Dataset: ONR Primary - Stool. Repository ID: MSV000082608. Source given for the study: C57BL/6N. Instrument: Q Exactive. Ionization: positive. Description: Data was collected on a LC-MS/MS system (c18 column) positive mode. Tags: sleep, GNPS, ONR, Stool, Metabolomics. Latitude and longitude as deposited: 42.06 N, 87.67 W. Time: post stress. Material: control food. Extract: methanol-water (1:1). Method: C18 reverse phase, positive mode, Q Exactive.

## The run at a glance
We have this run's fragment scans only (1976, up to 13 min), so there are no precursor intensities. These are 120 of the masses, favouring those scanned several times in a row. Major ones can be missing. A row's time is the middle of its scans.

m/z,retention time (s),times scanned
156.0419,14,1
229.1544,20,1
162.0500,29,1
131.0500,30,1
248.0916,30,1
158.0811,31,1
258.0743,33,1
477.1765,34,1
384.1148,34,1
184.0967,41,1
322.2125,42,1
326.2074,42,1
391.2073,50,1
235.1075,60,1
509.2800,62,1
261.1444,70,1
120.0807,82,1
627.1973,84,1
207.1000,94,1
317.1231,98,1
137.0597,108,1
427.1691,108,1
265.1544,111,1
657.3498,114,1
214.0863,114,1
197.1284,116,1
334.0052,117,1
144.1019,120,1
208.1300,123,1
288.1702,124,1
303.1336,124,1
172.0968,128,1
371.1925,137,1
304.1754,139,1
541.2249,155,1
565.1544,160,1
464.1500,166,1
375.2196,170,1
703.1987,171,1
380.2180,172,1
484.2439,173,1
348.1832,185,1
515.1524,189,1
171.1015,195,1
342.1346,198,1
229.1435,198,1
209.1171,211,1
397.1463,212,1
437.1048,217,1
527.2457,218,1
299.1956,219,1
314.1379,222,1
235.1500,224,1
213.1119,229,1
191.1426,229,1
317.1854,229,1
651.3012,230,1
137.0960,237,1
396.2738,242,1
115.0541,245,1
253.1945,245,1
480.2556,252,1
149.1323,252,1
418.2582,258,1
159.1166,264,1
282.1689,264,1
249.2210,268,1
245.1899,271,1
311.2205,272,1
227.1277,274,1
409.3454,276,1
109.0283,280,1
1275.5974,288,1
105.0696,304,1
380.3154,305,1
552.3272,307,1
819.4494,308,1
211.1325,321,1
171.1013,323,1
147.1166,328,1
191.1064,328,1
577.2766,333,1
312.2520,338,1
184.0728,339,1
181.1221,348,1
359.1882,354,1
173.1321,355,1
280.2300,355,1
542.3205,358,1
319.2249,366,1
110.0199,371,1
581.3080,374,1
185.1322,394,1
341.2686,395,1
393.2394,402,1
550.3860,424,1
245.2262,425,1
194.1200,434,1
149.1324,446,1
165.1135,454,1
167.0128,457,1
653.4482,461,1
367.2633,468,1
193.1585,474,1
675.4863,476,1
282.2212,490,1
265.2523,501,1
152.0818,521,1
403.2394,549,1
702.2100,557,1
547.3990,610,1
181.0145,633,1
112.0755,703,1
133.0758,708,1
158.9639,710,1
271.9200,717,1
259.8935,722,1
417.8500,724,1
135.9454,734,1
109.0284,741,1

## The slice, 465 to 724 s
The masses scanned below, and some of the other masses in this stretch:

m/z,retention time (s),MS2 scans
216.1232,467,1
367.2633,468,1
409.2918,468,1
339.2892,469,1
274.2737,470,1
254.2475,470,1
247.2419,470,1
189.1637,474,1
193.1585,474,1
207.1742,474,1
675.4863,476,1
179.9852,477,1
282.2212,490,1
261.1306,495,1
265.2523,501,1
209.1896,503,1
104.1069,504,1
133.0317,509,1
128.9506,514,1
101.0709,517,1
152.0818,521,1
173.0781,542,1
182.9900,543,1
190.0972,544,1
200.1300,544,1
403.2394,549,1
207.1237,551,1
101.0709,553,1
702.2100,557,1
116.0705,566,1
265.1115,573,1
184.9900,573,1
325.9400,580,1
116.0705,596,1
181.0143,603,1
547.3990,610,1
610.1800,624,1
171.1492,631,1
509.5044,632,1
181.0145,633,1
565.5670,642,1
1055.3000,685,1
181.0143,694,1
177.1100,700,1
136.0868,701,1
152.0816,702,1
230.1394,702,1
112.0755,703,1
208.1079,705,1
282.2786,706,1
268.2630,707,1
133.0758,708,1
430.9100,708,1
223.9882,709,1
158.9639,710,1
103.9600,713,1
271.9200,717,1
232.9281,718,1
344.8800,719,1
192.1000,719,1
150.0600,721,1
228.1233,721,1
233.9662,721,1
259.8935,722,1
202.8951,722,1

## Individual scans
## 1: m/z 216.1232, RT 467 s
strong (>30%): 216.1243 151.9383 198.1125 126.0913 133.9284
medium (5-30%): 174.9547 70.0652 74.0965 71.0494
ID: Likely formula C10H17NO4 ([M+H]+, ion C10H18NO4+).

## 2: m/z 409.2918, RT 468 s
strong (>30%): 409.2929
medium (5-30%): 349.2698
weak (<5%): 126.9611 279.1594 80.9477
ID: Ion formula probably C22H42NaO5+. Confidence 0.51.
Peaks: m/z 409.2929 C22H42NaO5+ precursor; m/z 349.2698 C20H38NaO3+ (C2H4O2 lost)

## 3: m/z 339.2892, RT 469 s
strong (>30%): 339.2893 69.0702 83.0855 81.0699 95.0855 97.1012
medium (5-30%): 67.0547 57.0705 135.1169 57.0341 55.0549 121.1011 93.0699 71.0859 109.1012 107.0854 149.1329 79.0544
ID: Likely formula C21H40O4 ([M+H-H2O]+, ion C21H39O3+). Confidence 0.98.
Peaks: m/z 339.2893 C21H39O3+ precursor; m/z 149.1329 C11H17+; m/z 135.1169 C10H15+; m/z 121.1011 C9H13+; m/z 109.1012 C8H13+; m/z 107.0854 C8H11+; m/z 97.1012 C7H13+; m/z 95.0855 C7H11+; m/z 93.0699 C7H9+; m/z 83.0855 C6H11+; m/z 81.0699 C6H9+; m/z 79.0544 C6H7+; m/z 71.0859 C5H11+; m/z 69.0702 C5H9+; m/z 67.0547 C5H7+; m/z 57.0705 C4H9+; m/z 57.0341 C3H5O+; m/z 55.0549 C4H7+

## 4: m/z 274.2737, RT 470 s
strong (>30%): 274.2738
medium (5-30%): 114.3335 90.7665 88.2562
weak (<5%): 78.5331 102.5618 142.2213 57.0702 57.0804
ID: Ion formula C16H36NO2+; adduct and structure open. This scan alone may not settle the call.

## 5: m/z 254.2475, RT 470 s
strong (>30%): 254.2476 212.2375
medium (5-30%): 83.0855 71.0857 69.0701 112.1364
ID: Ion formula C16H32NO+; adduct and structure open. Confidence 1.00.
Peaks: m/z 254.2476 C16H32NO+ precursor; m/z 212.2375 C14H30N+ (C2H2O lost); m/z 83.0855 C6H11+; m/z 71.0857 C5H11+; m/z 69.0701 C5H9+

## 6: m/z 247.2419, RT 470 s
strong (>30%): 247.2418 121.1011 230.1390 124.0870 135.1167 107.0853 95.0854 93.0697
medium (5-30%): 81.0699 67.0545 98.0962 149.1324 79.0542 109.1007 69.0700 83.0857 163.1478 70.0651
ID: Ion formula C18H31+; adduct and structure open. Confidence 1.00.
Peaks: m/z 247.2418 C18H31+ precursor; m/z 163.1478 C12H19+ (C6H12 lost); m/z 149.1324 C11H17+ (C7H14 lost); m/z 135.1167 C10H15+; m/z 121.1011 C9H13+; m/z 109.1007 C8H13+; m/z 107.0853 C8H11+; m/z 95.0854 C7H11+; m/z 93.0697 C7H9+; m/z 83.0857 C6H11+; m/z 81.0699 C6H9+; m/z 79.0542 C6H7+; m/z 69.0700 C5H9+; m/z 67.0545 C5H7+

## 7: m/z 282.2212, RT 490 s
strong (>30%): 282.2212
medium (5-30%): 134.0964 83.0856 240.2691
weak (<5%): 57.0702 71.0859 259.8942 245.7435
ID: [M+H]+ of C20H27N, probably DBDPA, CC(C)(C)c1ccc(Nc2ccc(C(C)(C)C)cc2)cc1. Confidence 0.72.
Peaks: m/z 282.2212 C20H28N+ precursor; m/z 134.0964 C9H12N+; m/z 83.0856 C6H11+; m/z 71.0859 C5H11+; m/z 57.0702 C4H9+ (piece *C(C)(C)C)
Possible structures for C20H27N [M+H]+ (probability): DBDPA, CC(C)(C)c1ccc(Nc2ccc(C(C)(C)C)cc2)cc1, p=72%; not listed, p=28%

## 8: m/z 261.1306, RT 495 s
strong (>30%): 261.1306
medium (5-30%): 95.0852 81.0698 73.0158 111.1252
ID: Ion formula probably C16H21OS+. This scan alone may not settle the call. Confidence 0.68.
Peaks: m/z 261.1306 C16H21OS+ precursor; m/z 95.0852 C7H11+; m/z 81.0698 C6H9+

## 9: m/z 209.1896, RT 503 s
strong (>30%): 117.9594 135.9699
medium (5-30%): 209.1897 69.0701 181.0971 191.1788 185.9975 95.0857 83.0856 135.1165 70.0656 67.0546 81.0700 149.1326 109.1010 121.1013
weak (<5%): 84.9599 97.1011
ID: Mass differences fit H2O to 191.1788. Small ions: 149.1326 C11H17+, 135.1165 C10H15+, 121.1013 C9H13+, 109.1010 C8H13+, 95.0857 C7H11+, 83.0856 C6H11+, 81.0700 C6H9+, 69.0701 C5H9+, 67.0546 C5H7+. No confident formula. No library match.

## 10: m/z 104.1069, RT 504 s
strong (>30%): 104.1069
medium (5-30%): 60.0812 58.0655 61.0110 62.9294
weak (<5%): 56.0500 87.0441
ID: [M]+ of C5H14NO, probably Choline, C[N+](C)(C)CCO. Confidence 0.90. Likely class: Organonitrogen compounds.
Peaks: m/z 104.1069 C5H14NO+ precursor; m/z 60.0812 C3H10N+ protonated trimethylamine; m/z 58.0655 C3H8N+ dimethyliminium; m/z 56.0500 C3H6N+
Possible structures for C5H14NO [M]+ (probability): Choline, C[N+](C)(C)CCO, p=90%; not listed, p=10%

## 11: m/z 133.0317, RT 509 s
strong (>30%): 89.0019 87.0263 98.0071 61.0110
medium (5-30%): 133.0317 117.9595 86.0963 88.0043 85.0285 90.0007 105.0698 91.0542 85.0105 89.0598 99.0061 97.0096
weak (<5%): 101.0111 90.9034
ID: Mass differences fit CH2O2 to 87.0263, CH4S to 85.0285. Small ions: 85.0285 C4H5O2+. No confident formula. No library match.

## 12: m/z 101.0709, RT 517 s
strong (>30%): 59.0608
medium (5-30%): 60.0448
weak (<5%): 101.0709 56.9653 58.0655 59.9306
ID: Likely formula C4H8N2O ([M+H]+, ion C4H9N2O+). Confidence 0.79.
Peaks: m/z 101.0709 C4H9N2O+ precursor; m/z 60.0448 C2H6NO+ (C2H3N lost); m/z 59.0608 C2H7N2+ (C2H2O lost)
Possible structures for C4H8N2O [M+H]+ (probability): N-(1-aminoethenyl)acetamide, C=C(N)NC(C)=O, p=19%; N-(methyliminomethyl)acetamide, CN=CNC(C)=O, p=7%; not listed, p=74%

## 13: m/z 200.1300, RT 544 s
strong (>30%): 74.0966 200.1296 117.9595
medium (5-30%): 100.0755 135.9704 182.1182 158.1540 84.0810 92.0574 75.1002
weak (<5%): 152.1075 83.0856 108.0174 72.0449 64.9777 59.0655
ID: Small ions: 84.0810 C5H10N+, 74.0966 C4H12N+. No confident formula. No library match.

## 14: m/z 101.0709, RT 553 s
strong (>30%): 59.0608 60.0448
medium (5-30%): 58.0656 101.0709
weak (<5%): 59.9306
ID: Ion formula probably C4H9N2O+. Confidence 0.88.
Peaks: m/z 101.0709 C4H9N2O+ precursor; m/z 60.0448 C2H6NO+ (C2H3N lost); m/z 59.0608 C2H7N2+ (C2H2O lost); m/z 58.0656 C3H8N+ (HNCO lost)

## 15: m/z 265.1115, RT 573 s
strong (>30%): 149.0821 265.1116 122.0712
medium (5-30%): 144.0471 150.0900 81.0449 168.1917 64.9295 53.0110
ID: [M]+ of C12H17N4OS, probably Thiamine, Cc1ncc(C[n+]2csc(CCO)c2C)c(N)n1. Confidence 0.79. Likely class: Diazines.
Peaks: m/z 265.1116 C12H17N4OS+ precursor; m/z 150.0900 C7H10N4+•; m/z 149.0821 C7H9N4+; m/z 144.0471 C6H10NOS+; m/z 122.0712 C6H8N3+ (piece *Cc1cnc(C)nc1N); m/z 81.0449 C4H5N2+
Possible structures (probability): Thiamine, Cc1ncc(C[n+]2csc(CCO)c2C)c(N)n1 as [M]+, p=79%; Cc1nc(N)cc(C[n+]2csc(CCO)c2C)n1 as [M]+, p=7%; CC1=C(CCO)SC2Nc3nc(C)ncc3CN12 as [M+H]+, p=4%; not listed, p=10%

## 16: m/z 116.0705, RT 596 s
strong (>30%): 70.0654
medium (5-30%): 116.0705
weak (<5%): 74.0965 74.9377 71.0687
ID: [M+H]+ of C5H9NO2, probably Proline, O=C(O)C1CCCN1. Confidence 0.79. Likely class: Carboxylic acids and derivatives.
Peaks: m/z 116.0705 C5H10NO2+ precursor; m/z 70.0654 C4H8N+ pyrrolinium (proline/pyrrolidine immonium)
Possible structures for C5H9NO2 [M+H]+ (probability): Proline, O=C(O)C1CCCN1, p=79%; 2-(prop-1-enylamino)acetic acid, CC=CNCC(=O)O, p=3%; not listed, p=18%

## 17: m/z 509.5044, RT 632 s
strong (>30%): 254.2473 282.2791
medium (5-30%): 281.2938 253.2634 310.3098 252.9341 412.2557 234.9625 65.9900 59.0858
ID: Likely formula C32H64N2O2 ([M+H]+, ion C32H65N2O2+). Confidence 0.90. Likely class: Fatty Acyls.
Peaks: m/z 310.3098 C20H40NO+; m/z 282.2791 C18H36NO+; m/z 281.2938 C18H37N2+; m/z 254.2473 C16H32NO+; m/z 253.2634 C16H33N2+; m/z 59.0858 C4H11+
Possible structures for C32H64N2O2 [M+H]+ (probability): N-[2-(tetradecanoylamino)ethyl]hexadecanamide, CCCCCCCCCCCCCCCC(=O)NCCNC(=O)CCCCCCCCCCCCC, p=50%; not listed, p=50%

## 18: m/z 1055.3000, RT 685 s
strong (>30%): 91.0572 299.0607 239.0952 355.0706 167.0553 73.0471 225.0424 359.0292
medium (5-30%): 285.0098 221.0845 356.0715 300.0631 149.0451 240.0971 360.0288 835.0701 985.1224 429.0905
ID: Likely siloxane background ion. Confidence 0.95.

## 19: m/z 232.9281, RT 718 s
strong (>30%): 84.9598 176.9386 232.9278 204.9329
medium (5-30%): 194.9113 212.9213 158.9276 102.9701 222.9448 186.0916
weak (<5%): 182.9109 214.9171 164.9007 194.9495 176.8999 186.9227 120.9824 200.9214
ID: Likely inorganic or metal-containing ion. Confidence 0.80.

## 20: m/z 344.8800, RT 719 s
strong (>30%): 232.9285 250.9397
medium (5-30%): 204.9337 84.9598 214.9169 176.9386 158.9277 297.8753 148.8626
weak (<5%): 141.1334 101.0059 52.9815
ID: Likely inorganic or metal-containing ion. Confidence 0.80.

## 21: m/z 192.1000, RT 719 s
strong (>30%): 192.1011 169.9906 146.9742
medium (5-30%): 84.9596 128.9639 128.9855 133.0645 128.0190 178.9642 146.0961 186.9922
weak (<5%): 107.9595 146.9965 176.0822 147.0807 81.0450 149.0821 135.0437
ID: Small ions: 149.0821 C7H9N4+, 146.0961 C10H12N+. No confident formula. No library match.

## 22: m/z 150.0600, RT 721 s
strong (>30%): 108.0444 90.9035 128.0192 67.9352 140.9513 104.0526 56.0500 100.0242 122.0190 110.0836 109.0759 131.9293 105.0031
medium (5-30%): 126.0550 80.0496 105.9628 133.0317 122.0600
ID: Mass differences fit C2H7N to 105.0031. Small ions: 56.0500 C3H6N+. No confident formula. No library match.

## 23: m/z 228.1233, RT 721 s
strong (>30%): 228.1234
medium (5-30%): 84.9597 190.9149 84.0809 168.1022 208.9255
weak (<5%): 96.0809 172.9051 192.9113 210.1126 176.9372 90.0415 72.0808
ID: Ion formula probably C11H18NO4+. This scan alone may not settle the call.

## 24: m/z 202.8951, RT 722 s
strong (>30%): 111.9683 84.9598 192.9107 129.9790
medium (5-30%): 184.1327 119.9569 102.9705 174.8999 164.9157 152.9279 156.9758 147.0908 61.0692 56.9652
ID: Likely inorganic or metal-containing ion. Confidence 0.80.

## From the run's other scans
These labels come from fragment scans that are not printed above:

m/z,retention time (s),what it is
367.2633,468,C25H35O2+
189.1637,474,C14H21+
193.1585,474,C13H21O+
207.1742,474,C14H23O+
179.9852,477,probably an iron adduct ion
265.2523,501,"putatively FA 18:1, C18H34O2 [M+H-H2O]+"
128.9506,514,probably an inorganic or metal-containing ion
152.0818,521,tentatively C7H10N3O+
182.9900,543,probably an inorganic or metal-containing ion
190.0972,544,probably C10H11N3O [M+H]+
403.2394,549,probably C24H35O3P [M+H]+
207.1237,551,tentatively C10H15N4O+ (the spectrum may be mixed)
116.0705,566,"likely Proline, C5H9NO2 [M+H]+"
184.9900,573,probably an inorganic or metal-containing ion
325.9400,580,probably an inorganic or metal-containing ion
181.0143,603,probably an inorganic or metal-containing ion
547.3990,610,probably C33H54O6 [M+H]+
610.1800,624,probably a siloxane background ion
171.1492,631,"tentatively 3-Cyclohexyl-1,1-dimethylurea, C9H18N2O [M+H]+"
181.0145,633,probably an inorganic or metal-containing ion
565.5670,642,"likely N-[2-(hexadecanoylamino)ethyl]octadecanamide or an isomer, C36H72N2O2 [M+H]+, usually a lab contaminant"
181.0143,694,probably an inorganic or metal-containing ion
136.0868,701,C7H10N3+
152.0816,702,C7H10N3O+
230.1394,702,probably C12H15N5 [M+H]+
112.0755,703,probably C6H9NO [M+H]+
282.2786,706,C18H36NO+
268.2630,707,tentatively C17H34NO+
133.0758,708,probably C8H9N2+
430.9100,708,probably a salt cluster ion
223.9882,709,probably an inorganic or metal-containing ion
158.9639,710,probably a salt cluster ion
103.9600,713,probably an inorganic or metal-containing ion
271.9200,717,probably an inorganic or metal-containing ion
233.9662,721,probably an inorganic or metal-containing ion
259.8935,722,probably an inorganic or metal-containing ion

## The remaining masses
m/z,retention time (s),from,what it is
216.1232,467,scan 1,probably C10H17NO4 [M+H]+
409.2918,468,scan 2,tentatively C22H42NaO5+
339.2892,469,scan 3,probably C21H40O4 [M+H-H2O]+
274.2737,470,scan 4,probably C16H36NO2+
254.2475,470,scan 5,C16H32NO+
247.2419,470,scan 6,C18H31+
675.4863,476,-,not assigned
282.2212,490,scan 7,"likely DBDPA, C20H27N [M+H]+, usually a lab contaminant"
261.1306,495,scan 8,tentatively C16H21OS+
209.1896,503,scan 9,not assigned
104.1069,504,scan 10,"likely Choline, C5H14NO [M]+"
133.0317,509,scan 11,not assigned
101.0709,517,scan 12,probably C4H8N2O [M+H]+
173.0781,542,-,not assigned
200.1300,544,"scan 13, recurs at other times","not assigned (perhaps background, or a peak's tail)"
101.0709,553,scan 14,tentatively C4H9N2O+
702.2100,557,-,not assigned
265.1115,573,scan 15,"likely Thiamine, C12H17N4OS [M]+"
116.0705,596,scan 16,"likely Proline, C5H9NO2 [M+H]+"
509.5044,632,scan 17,probably C32H64N2O2 [M+H]+
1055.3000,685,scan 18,probably a siloxane background ion
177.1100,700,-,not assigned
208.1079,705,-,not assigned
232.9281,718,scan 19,probably an inorganic or metal-containing ion
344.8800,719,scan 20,probably an inorganic or metal-containing ion
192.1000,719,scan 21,not assigned
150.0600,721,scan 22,not assigned
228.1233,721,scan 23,tentatively C11H18NO4+
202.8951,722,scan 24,probably an inorganic or metal-containing ion